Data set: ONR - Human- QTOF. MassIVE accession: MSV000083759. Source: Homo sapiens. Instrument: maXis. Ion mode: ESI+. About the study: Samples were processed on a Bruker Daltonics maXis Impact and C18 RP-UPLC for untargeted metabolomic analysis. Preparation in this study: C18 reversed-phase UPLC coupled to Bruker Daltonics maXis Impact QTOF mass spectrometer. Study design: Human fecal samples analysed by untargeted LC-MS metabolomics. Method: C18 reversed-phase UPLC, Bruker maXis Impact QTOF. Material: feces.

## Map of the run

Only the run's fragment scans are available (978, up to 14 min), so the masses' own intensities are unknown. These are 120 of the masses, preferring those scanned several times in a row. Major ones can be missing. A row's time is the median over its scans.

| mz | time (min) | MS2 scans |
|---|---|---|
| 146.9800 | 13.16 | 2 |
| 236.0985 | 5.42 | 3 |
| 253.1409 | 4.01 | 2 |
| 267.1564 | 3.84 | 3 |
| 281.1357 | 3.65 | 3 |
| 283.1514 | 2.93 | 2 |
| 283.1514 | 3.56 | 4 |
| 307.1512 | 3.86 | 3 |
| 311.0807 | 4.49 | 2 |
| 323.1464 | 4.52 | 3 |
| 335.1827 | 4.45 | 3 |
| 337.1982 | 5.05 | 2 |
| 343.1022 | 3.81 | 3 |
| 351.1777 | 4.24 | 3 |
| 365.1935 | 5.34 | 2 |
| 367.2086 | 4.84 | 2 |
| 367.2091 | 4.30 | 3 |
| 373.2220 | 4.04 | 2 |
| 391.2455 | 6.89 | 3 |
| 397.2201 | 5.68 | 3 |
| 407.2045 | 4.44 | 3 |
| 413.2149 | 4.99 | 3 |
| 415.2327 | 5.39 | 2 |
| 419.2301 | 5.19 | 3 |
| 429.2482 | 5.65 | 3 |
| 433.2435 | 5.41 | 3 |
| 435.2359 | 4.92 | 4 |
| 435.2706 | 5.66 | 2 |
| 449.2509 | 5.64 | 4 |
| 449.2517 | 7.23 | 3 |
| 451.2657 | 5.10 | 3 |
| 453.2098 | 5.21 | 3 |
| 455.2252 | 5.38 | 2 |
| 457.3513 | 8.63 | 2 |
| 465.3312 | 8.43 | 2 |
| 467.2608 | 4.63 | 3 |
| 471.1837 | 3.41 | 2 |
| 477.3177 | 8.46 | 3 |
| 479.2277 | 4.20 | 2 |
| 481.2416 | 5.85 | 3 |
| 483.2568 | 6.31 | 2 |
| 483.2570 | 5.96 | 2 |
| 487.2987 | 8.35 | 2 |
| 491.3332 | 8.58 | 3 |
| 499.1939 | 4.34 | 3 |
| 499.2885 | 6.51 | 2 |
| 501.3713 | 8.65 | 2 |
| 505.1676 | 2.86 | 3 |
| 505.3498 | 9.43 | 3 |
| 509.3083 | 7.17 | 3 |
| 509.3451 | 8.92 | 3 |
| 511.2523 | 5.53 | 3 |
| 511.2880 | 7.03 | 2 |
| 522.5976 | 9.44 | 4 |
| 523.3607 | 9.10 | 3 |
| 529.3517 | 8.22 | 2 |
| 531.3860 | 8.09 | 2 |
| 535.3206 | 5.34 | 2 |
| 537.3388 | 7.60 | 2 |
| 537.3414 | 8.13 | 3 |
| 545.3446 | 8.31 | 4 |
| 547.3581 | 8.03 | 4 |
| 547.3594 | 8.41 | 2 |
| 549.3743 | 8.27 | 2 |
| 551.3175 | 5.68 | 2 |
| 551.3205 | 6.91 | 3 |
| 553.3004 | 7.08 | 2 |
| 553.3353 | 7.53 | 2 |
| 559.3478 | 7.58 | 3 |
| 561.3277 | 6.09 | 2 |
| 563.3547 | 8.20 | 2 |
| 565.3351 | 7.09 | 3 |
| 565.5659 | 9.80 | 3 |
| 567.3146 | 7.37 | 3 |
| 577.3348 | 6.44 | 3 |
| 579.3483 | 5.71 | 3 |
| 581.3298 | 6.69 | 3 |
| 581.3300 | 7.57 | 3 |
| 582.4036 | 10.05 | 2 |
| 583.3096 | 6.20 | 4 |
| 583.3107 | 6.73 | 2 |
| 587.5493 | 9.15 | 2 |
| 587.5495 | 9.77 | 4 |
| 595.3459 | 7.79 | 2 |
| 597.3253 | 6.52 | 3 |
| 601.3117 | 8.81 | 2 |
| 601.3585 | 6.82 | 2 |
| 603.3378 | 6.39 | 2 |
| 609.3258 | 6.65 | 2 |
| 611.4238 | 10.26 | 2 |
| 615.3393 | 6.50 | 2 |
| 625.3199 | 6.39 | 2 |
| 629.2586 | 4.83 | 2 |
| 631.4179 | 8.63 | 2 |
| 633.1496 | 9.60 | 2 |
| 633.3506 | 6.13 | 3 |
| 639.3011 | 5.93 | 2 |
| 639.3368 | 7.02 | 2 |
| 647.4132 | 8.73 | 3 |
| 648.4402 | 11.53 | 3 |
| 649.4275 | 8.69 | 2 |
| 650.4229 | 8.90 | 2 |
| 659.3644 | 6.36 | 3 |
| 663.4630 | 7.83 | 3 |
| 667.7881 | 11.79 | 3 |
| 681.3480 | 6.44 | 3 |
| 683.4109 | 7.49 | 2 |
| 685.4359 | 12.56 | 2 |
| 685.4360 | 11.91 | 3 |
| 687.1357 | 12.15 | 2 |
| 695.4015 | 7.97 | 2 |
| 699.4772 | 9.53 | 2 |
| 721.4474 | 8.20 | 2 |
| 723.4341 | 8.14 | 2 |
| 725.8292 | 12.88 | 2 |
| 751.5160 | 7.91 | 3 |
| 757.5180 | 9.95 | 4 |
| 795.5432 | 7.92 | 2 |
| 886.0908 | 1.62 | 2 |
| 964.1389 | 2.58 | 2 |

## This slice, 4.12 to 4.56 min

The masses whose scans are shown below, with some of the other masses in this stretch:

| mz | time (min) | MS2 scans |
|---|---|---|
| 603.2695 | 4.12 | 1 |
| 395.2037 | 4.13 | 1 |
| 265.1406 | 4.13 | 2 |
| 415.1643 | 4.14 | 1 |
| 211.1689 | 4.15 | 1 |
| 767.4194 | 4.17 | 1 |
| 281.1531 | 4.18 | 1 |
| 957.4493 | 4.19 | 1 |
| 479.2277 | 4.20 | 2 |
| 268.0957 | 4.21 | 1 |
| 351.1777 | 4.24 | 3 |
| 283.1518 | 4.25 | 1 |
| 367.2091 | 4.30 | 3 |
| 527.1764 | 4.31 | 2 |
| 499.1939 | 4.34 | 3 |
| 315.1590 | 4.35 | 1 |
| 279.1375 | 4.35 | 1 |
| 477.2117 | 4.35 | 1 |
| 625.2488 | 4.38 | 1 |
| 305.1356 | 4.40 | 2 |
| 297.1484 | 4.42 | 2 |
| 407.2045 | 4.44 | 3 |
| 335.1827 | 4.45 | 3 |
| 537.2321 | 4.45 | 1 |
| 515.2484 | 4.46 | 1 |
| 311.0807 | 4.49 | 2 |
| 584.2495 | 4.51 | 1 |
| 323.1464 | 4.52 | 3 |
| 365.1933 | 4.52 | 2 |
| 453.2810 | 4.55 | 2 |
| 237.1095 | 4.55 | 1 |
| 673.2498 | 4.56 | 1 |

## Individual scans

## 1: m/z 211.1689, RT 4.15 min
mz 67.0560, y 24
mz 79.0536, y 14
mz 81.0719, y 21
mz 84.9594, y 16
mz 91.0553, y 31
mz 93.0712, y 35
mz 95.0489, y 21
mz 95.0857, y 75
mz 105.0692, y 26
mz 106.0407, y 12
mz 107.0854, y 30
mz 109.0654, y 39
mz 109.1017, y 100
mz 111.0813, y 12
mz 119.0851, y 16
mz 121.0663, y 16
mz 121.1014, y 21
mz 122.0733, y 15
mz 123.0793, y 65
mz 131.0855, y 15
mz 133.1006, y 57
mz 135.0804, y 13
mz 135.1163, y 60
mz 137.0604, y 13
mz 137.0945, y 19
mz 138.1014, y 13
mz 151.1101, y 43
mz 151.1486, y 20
Composition C13H23O2+; not identified further. (p = 1.00).
Peak assignments:
  79.0536 C6H7+
  91.0553 C7H7+
  95.0489 C6H7O+
  95.0857 C7H11+
  105.0692 C8H9+
  107.0854 C8H11+
  109.0654 C7H9O+
  109.1017 C8H13+
  111.0813 C7H11O+
  121.1014 C9H13+
  122.0733 C8H10O+•
  123.0793 C8H11O+
  131.0855 C10H11+
  133.1006 C10H13+
  135.1163 C10H15+
  151.1486 C11H19+

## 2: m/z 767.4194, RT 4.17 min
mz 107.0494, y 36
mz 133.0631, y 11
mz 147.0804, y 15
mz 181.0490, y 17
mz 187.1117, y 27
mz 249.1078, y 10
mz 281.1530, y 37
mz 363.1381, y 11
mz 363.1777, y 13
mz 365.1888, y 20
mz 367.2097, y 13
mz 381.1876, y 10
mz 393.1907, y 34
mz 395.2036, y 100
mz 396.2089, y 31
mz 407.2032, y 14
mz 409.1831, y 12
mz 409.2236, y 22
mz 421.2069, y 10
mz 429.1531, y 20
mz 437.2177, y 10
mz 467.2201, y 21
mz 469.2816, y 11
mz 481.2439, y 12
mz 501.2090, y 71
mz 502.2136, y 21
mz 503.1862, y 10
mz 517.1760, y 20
Tentatively Megastigm-5-en-4-one 9-glucoside, CC1=C(CCC(C)OC2OC(CO)C(O)C(O)C2O)C(C)(C)CCC1=O or a related isomer (C19H32O7, [2M+Na]+). (p = 0.51). Class: Fatty Acyls. This ion alone may not settle the call.
Peak assignments:
  107.0494 C7H7O+
  133.0631 C7H10NaO+
  147.0804 C10H11O+
  181.0490 C9H9O4+
  187.1117 C13H15O+
  249.1078 C12H18NaO4+
  409.2236 C22H33O7+
  469.2816 C25H41O8+

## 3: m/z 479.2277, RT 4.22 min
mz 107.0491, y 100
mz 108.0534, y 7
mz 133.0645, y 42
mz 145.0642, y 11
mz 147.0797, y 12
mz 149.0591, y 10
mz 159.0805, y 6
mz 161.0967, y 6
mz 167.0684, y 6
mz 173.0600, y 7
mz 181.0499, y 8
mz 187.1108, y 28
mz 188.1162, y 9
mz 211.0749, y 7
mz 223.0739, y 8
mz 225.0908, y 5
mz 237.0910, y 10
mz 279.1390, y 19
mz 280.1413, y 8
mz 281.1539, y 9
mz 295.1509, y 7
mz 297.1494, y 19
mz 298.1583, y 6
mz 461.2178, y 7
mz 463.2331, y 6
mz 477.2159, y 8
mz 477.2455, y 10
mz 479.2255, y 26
Ion C25H35O9+, likely [M+H]+ of C25H34O9; structure open. (p = 0.94).
Chance of each structure for C25H34O9 [M+H]+:
  OCC1OC(OC(CCc2ccc(O)cc2)CC(O)CCc2ccc(O)cc2)C(O)C(O)C1O: 9%
  OCC1OC(OC(CCCCc2ccc(O)c(O)c2)CCc2ccc(O)cc2)C(O)C(O)C1O: 4%
  not listed: 87%
Peak assignments:
  107.0491 C7H7O+
  133.0645 C9H9O+
  145.0642 C10H9O+
  147.0797 C10H11O+
  149.0591 C9H9O2+
  159.0805 C11H11O+
  161.0967 C11H13O+
  173.0600 C11H9O2+
  181.0499 C9H9O4+
  187.1108 C13H15O+
  211.0749 C14H11O2+
  223.0739 C15H11O2+
  225.0908 C15H13O2+
  237.0910 C16H13O2+
  281.1539 C19H21O2+
  297.1494 C19H21O3+
  461.2178 C25H33O8+
  479.2255 C25H35O9+ precursor

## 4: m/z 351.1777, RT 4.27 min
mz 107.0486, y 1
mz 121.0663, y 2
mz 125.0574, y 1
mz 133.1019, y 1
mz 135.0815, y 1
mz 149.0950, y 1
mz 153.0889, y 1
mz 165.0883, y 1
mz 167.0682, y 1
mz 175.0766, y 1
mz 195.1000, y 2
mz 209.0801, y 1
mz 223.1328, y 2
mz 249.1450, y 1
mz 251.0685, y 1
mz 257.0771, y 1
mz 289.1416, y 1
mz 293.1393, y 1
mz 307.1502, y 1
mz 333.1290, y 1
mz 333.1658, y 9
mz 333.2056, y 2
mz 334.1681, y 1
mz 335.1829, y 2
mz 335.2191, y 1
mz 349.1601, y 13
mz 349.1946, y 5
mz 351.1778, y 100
Best ion formula, uncertain: C17H28NaO6+.

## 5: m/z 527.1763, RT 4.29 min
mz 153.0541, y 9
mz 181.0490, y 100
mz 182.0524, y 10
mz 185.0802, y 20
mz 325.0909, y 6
Tentatively COc1cc(C(=O)OCC2OC(Oc3cc(OC)c(OC)c(OC)c3)C(O)C(O)C2O)cc(OC)c1O or a related isomer (C24H30O13, [M+H]+). (p = 0.53).
Chance of each structure for C24H30O13 [M+H]+:
  COc1cc(C(=O)OCC2OC(Oc3cc(OC)c(OC)c(OC)c3)C(O)C(O)C2O)cc(OC)c1O: 12%
  COc1cc(OC)c(OC2OC(COC(=O)c3cc(OC)c(O)c(OC)c3)C(O)C(O)C2O)c(OC)c1 (in silico): 4%
  not listed: 84%
Peak assignments:
  153.0541 C8H9O3+
  181.0490 C9H9O4+
  185.0802 C9H13O4+
  325.0909 C15H17O8+

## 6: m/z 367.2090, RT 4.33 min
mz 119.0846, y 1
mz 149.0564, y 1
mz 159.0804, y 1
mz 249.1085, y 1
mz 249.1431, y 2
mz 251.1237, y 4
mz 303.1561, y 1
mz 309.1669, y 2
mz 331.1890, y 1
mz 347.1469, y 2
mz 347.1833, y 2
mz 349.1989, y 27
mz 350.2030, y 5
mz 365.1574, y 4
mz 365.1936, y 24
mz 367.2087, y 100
Best ion formula, uncertain: C18H32NaO6+.

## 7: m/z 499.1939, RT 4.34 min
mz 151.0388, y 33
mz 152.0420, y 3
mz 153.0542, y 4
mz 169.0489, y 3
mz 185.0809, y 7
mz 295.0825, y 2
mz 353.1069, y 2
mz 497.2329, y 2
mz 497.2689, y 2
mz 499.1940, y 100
Ion C25H32NaO9+, likely [M+Na]+ of C25H32O9; structure open. This ion alone may not settle the call. (p = 0.93).
Peak assignments:
  151.0388 C8H7O3+
  153.0542 C8H9O3+
  169.0489 C8H9O4+
  185.0809 C9H13O4+
  295.0825 C14H15O7+
  499.1940 C25H32NaO9+ precursor

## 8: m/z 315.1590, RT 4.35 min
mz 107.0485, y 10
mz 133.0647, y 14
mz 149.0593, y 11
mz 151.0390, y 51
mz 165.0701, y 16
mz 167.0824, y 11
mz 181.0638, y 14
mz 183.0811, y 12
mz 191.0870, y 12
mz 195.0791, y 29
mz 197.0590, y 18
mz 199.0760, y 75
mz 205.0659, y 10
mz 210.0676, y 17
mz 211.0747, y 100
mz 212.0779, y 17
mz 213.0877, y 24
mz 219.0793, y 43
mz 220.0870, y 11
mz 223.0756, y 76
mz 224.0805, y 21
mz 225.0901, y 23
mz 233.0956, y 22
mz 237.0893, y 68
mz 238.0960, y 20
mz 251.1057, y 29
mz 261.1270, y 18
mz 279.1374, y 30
Ion C19H23O4+, likely [M+H]+ of C19H22O4; structure open. (p = 0.86).
Chance of each structure for C19H22O4 [M+H]+:
  Oc1ccc2cc1-c1cc(ccc1O)CCC(O)CC(O)CC2: 35%
  not listed: 65%
Peak assignments:
  107.0485 C7H7O+
  133.0647 C9H9O+
  149.0593 C9H9O2+
  151.0390 C8H7O3+
  165.0701 C13H9+
  181.0638 C13H9O+
  183.0811 C13H11O+
  195.0791 C14H11O+
  197.0590 C13H9O2+
  199.0760 C13H11O2+
  210.0676 C14H10O2+•
  211.0747 C14H11O2+
  219.0793 C16H11O+
  220.0870 C16H12O+•
  225.0901 C15H13O2+
  233.0956 C17H13O+
  237.0893 C16H13O2+
  251.1057 C17H15O2+
  261.1270 C19H17O+
  279.1374 C19H19O2+

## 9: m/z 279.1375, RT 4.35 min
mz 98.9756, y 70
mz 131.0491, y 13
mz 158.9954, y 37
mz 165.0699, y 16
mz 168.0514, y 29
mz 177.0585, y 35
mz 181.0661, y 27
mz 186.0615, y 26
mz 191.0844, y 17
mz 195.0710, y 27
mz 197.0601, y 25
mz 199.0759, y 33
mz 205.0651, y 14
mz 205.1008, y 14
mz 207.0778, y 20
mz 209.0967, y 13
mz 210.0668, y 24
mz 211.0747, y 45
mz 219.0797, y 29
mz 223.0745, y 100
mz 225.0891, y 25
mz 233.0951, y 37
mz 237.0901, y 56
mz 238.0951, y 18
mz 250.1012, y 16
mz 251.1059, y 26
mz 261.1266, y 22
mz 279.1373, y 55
Comes out with scan 8, and the two masses fit one molecule, C19H22O4, as [M+H]+ there and [M+H-2H2O]+ here. The ion is then C19H19O2+.
Peak assignments:
  131.0491 C9H7O+
  165.0699 C13H9+
  181.0661 C13H9O+
  191.0844 C15H11+
  197.0601 C13H9O2+
  199.0759 C13H11O2+
  205.0651 C15H9O+
  205.1008 C16H13+
  209.0967 C15H13O+
  210.0668 C14H10O2+•
  211.0747 C14H11O2+
  219.0797 C16H11O+
  223.0745 C15H11O2+
  233.0951 C17H13O+
  237.0901 C16H13O2+
  251.1059 C17H15O2+
  261.1266 C19H17O+
  279.1373 C19H19O2+ precursor

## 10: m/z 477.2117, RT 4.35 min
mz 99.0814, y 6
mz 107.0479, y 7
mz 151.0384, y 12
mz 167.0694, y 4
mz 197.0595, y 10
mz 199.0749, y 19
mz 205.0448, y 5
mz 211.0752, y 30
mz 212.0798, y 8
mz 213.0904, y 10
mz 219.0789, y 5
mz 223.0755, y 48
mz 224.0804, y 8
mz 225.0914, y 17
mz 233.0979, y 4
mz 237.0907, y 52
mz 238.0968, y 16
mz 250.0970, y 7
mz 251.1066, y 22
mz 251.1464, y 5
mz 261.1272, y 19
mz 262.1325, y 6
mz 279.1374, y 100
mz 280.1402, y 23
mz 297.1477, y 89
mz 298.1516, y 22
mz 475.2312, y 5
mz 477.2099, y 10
Appears at about the same time as scan 7, and the two masses fit one molecule, C25H32O9, as [M+Na]+ there and [M+H]+ here. So this ion is probably C25H33O9+.
Peak assignments:
  99.0814 C6H11O+
  107.0479 C7H7O+
  151.0384 C8H7O3+
  167.0694 C9H11O3+
  197.0595 C13H9O2+
  199.0749 C13H11O2+
  211.0752 C14H11O2+
  213.0904 C14H13O2+
  219.0789 C16H11O+
  223.0755 C15H11O2+
  225.0914 C15H13O2+
  233.0979 C17H13O+
  237.0907 C16H13O2+
  251.1066 C17H15O2+
  261.1272 C19H17O+
  279.1374 C19H19O2+
  297.1477 C19H21O3+
  477.2099 C25H33O9+ precursor

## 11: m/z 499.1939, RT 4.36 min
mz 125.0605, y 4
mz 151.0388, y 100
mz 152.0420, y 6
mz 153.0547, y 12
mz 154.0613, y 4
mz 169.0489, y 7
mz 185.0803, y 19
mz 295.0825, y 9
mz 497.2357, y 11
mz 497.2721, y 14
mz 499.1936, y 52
Ion C25H32NaO9+, likely [M+Na]+ of C25H32O9; structure open. This ion alone may not settle the call. (p = 0.93).
Peak assignments:
  125.0605 C7H9O2+
  151.0388 C8H7O3+
  153.0547 C8H9O3+
  169.0489 C8H9O4+
  185.0803 C9H13O4+
  295.0825 C14H15O7+
  499.1936 C25H32NaO9+ precursor

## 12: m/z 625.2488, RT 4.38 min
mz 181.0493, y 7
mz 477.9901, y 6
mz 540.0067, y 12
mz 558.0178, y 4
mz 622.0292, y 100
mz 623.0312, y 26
Best ion formula, uncertain: C30H41O14+. A better scan would help confirm this. Some main peaks are unassigned, so the spectrum may be mixed.

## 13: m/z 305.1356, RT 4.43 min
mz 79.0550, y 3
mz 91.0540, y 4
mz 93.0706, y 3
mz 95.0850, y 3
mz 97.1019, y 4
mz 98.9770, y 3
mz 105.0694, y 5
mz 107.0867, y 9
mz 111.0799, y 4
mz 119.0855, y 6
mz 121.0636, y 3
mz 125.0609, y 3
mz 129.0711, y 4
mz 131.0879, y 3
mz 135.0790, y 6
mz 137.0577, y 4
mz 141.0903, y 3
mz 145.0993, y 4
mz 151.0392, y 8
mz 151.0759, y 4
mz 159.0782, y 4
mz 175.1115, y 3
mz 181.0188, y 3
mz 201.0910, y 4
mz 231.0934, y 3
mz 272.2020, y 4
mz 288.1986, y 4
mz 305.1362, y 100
Ion C15H22NaO5+, likely [M+Na]+ of C15H22O5; structure open. (p = 1.00).
Chance of each structure for C15H22O5 [M+Na]+:
  artemisinin, CC1CCC2C(C)C(=O)OC3OC4(C)CCC1C32OO4: 16%
  COC(=O)CC(C)C1(C)C(=O)CCC2(C)C(=O)OCC21: 5%
  methyl 7-[5-(2-methoxy-2-oxoethyl)furan-2-yl]heptanoate, COC(=O)CCCCCCc1ccc(CC(=O)OC)o1: 4%
  Scirpentriol, CC1=CC2OC3C(O)C(O)C(C)(C2(CO)CC1)C31CO1: 3%
  not listed: 72%
Peak assignments:
  79.0550 C6H7+
  91.0540 C7H7+
  93.0706 C7H9+
  95.0850 C7H11+
  97.1019 C7H13+
  105.0694 C8H9+
  107.0867 C8H11+
  111.0799 C7H11O+
  119.0855 C9H11+
  125.0609 C7H9O2+
  129.0711 C10H9+
  135.0790 C7H12NaO+
  137.0577 C6H10NaO2+
  141.0903 C8H13O2+
  151.0392 C8H7O3+
  151.0759 C9H11O2+
  159.0782 C9H12NaO+
  175.1115 C12H15O+
  201.0910 C13H13O2+
  305.1362 C15H22NaO5+ precursor

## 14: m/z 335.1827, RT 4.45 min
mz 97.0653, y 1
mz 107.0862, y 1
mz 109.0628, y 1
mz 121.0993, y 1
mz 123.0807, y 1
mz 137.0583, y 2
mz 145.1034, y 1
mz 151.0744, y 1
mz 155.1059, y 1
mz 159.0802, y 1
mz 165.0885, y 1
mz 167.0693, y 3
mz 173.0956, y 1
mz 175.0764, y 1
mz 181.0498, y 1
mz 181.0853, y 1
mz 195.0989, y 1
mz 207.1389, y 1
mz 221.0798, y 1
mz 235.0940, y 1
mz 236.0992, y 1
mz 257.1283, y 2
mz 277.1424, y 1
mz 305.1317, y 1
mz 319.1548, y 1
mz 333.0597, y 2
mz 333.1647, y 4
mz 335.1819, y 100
Best ion formula, uncertain: C17H28NaO5+. A better scan would help confirm this. (p = 0.81).
Chance of each structure for C17H28O5 [M+Na]+:
  Arteether, CCOC1OC2OC3(C)CCC4C(C)CCC(C1C)C24OO3: 25%
  not listed: 75%
Peak assignments:
  97.0653 C6H9O+
  107.0862 C8H11+
  109.0628 C5H10NaO+
  123.0807 C8H11O+
  137.0583 C6H10NaO2+
  151.0744 C9H11O2+
  155.1059 C9H15O2+
  159.0802 C11H11O+
  165.0885 C8H14NaO2+
  167.0693 C9H11O3+
  173.0956 C12H13O+
  175.0764 C11H11O2+
  181.0498 C9H9O4+
  181.0853 C10H13O3+
  195.0989 C9H16NaO3+
  207.1389 C13H19O2+
  221.0798 C10H14NaO4+
  235.0940 C11H16NaO4+
  335.1819 C17H28NaO5+ precursor

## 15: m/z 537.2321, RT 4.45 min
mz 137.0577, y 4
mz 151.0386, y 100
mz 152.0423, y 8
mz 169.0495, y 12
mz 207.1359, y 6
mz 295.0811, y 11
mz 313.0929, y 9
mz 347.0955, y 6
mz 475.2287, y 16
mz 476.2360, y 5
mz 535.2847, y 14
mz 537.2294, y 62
Ion C27H37O11+, likely [M+H]+ of C27H36O11; structure open. (p = 0.71). Class: Tannins.
Peak assignments:
  151.0386 C8H7O3+
  169.0495 C8H9O4+
  295.0811 C14H15O7+
  313.0929 C14H17O8+
  347.0955 C14H19O10+
  537.2294 C27H37O11+ precursor

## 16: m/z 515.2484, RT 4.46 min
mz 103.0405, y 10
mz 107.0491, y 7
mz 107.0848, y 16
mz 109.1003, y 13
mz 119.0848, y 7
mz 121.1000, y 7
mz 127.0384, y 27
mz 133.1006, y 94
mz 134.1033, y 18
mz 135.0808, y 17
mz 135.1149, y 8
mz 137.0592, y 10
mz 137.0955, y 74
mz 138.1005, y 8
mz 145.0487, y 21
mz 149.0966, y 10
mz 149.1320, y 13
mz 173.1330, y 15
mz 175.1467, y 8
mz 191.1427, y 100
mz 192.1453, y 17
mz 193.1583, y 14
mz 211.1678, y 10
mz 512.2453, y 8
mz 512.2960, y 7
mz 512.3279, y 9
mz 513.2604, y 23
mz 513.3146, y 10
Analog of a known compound (CC1=C(C=CC(C)OC2OC(CO)C(O)C(O)C2OC2OCC(O)(CO)C2O)C(C)(C)CC(=O)C1); mass difference +12.0000, +C. That gives C25H38O11 ([M+H]+). Treat the relationship as a lead only.
Peak assignments:
  107.0491 C7H7O+
  107.0848 C8H11+
  109.1003 C8H13+
  119.0848 C9H11+
  121.1000 C9H13+
  133.1006 C10H13+
  135.0808 C9H11O+
  137.0955 C9H13O+
  145.0487 C6H9O4+
  149.0966 C10H13O+
  149.1320 C11H17+
  173.1330 C13H17+
  191.1427 C13H19O+

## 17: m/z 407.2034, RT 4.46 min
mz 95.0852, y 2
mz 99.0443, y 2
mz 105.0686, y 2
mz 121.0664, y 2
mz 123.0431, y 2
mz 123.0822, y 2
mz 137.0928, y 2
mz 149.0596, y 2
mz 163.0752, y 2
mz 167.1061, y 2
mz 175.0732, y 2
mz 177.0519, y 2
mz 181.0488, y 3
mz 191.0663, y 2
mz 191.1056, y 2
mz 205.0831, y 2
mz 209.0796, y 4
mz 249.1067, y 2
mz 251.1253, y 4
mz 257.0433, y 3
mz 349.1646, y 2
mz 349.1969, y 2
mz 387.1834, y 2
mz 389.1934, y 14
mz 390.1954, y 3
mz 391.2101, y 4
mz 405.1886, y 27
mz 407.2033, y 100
Best ion formula, uncertain: C20H32NaO7+. A better scan would help confirm this.

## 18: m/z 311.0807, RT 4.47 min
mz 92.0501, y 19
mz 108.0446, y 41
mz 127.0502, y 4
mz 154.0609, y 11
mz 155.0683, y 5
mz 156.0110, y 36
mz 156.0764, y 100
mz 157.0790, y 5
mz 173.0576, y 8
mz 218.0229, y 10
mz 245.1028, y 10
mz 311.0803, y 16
Likely Sulfadimethoxine, COc1cc(NS(=O)(=O)c2ccc(N)cc2)nc(OC)n1 (C12H14N4O4S, [M+H]+). (p = 0.79). Class: Benzene and substituted derivatives.
Chance of each structure for C12H14N4O4S [M+H]+:
  Sulfadimethoxine, COc1cc(NS(=O)(=O)c2ccc(N)cc2)nc(OC)n1: 79%
  sulphamoprine, COc1cc(OC)nc(NS(=O)(=O)c2ccc(N)cc2)n1: 9%
  Sulfadoxine, COc1ncnc(NS(=O)(=O)c2ccc(N)cc2)c1OC: 5%
  not listed: 7%
Peak assignments:
  92.0501 C6H6N+ (piece *c1ccc(N)cc1)
  108.0446 C6H6NO+
  127.0502 C5H7N2O2+
  154.0609 C6H8N3O2+ (piece *Nc1cc(OC)nc(OC)n1)
  156.0110 C6H6NO2S+ (piece *S(=O)(=O)c1ccc(N)cc1)
  156.0764 C6H10N3O2+ (piece *Nc1cc(OC)nc(OC)n1)
  218.0229 C6H8N3O4S+ (piece *S(=O)(=O)Nc1cc(OC)nc(OC)n1)
  245.1028 C12H13N4O2+
  311.0803 C12H15N4O4S+ precursor

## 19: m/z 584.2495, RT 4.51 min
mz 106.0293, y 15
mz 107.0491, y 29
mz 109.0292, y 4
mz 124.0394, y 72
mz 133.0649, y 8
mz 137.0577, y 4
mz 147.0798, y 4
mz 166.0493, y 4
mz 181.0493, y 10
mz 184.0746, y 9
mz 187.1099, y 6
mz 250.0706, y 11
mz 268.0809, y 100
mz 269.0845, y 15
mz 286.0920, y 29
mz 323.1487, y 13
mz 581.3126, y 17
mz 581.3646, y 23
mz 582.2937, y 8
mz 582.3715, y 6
Ion C31H38NO10+, likely [M+H]+ of C31H37NO10; structure open. (p = 0.93).
Chance of each structure for C31H37NO10 [M+H]+:
  O=C(OCC1OC(OC(CCc2ccc(O)cc2)CC(O)CCc2ccc(O)cc2)C(O)C(O)C1O)c1cccnc1 (in silico): 20%
  not listed: 80%
Peak assignments:
  106.0293 C6H4NO+
  107.0491 C7H7O+
  109.0292 C6H5O2+
  124.0394 C6H6NO2+
  133.0649 C9H9O+
  147.0798 C10H11O+
  166.0493 C8H8NO3+
  181.0493 C9H9O4+
  250.0706 C12H12NO5+
  268.0809 C12H14NO6+
  286.0920 C12H16NO7+
  323.1487 C17H23O6+

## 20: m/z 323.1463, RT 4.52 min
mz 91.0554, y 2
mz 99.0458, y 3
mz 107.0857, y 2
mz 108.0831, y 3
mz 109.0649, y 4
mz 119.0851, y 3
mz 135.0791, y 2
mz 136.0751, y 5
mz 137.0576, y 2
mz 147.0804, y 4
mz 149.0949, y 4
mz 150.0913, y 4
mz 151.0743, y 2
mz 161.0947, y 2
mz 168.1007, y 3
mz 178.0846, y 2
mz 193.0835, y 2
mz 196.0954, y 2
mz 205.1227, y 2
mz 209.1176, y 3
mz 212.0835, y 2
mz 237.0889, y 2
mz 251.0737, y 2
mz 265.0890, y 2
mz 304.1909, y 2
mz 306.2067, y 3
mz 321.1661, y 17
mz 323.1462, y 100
Best ion formula, uncertain: C15H24NaO6+. This ion alone may not settle the call.

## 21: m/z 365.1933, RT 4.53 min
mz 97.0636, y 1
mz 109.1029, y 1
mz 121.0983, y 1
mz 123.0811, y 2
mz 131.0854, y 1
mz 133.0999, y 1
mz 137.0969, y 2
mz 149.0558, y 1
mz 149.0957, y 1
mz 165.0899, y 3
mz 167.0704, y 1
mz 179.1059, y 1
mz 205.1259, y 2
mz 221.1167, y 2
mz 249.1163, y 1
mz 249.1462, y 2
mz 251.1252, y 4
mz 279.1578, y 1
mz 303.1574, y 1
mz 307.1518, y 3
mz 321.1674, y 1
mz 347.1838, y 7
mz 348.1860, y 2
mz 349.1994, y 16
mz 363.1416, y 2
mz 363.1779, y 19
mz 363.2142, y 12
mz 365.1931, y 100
Best ion formula, uncertain: C18H30NaO6+.

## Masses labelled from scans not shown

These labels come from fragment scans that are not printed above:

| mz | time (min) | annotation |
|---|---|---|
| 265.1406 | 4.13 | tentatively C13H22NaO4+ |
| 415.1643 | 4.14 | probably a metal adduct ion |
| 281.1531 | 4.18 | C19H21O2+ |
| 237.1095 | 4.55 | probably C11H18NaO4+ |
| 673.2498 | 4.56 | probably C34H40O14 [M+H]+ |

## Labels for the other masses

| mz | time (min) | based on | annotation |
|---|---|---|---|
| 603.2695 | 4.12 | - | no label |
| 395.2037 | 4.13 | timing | probably [M+Na]+ of the molecule that gives 767.4194 (tentatively Megastigm-5-en-4-one 9-glucoside or an isomer) |
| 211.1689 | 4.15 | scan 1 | C13H23O2+ |
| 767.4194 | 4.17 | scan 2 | tentatively Megastigm-5-en-4-one 9-glucoside or an isomer, C19H32O7 [2M+Na]+ |
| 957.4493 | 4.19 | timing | probably [2M+H]+ of the molecule that gives 479.2277 (C25H34O9) |
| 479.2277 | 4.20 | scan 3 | probably C25H34O9 [M+H]+ |
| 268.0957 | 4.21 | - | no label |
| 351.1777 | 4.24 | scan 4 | tentatively C17H28NaO6+ |
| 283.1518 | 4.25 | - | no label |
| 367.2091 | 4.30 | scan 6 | tentatively C18H32NaO6+ |
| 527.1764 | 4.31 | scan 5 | tentatively COc1cc(C(=O)OCC2OC(Oc3cc(OC)c(OC)c(OC)c3)C(O)C(O)C2O)cc(OC)c1O or an isomer, C24H30O13 [M+H]+ |
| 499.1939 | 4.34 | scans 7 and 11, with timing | probably [M+Na]+ of the molecule that gives 477.2117 (C25H32O9) |
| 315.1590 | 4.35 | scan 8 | probably C19H22O4 [M+H]+ |
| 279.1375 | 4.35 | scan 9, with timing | probably [M+H-2H2O]+ of the molecule that gives 315.1590 (C19H22O4) |
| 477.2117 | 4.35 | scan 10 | probably C25H32O9 [M+H]+ |
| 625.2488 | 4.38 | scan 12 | tentatively C30H41O14+ (the spectrum may be mixed) |
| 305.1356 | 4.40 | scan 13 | probably C15H22O5 [M+Na]+ |
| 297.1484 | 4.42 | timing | probably [M+H-H2O]+ of the molecule that gives 315.1590 (C19H22O4) |
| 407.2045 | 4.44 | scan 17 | tentatively C20H32NaO7+ |
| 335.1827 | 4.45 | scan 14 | tentatively C17H28NaO5+ |
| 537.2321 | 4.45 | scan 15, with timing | probably C27H36O11 [M+H]+, though it may just be [M+Na]+ of the molecule that gives 515.2484 (C25H38O11) |
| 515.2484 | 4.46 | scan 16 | probably C25H38O11 [M+H]+ |
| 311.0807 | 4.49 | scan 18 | likely Sulfadimethoxine, C12H14N4O4S [M+H]+, often an added standard |
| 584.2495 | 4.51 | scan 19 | probably C31H37NO10 [M+H]+ |
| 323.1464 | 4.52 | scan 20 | tentatively C15H24NaO6+ |
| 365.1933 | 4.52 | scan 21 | tentatively C18H30NaO6+ |
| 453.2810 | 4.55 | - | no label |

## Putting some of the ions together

- At 4.17 min, 2 masses probably come from one molecule, tentatively Megastigm-5-en-4-one 9-glucoside or an isomer (C19H32O7): 767.4194 [2M+Na]+ and 395.2037 [M+Na]+.
- At 4.20 min, 2 masses probably come from one molecule, C25H34O9: 479.2277 [M+H]+ and 957.4493 [2M+H]+.
- At 4.35 min, 3 masses probably come from one molecule, C19H22O4: 315.1590 [M+H]+, 297.1484 [M+H-H2O]+ and 279.1375 [M+H-2H2O]+.
- At 4.35 min, 2 masses probably come from one molecule, C25H32O9: 477.2117 [M+H]+ and 499.1939 [M+Na]+.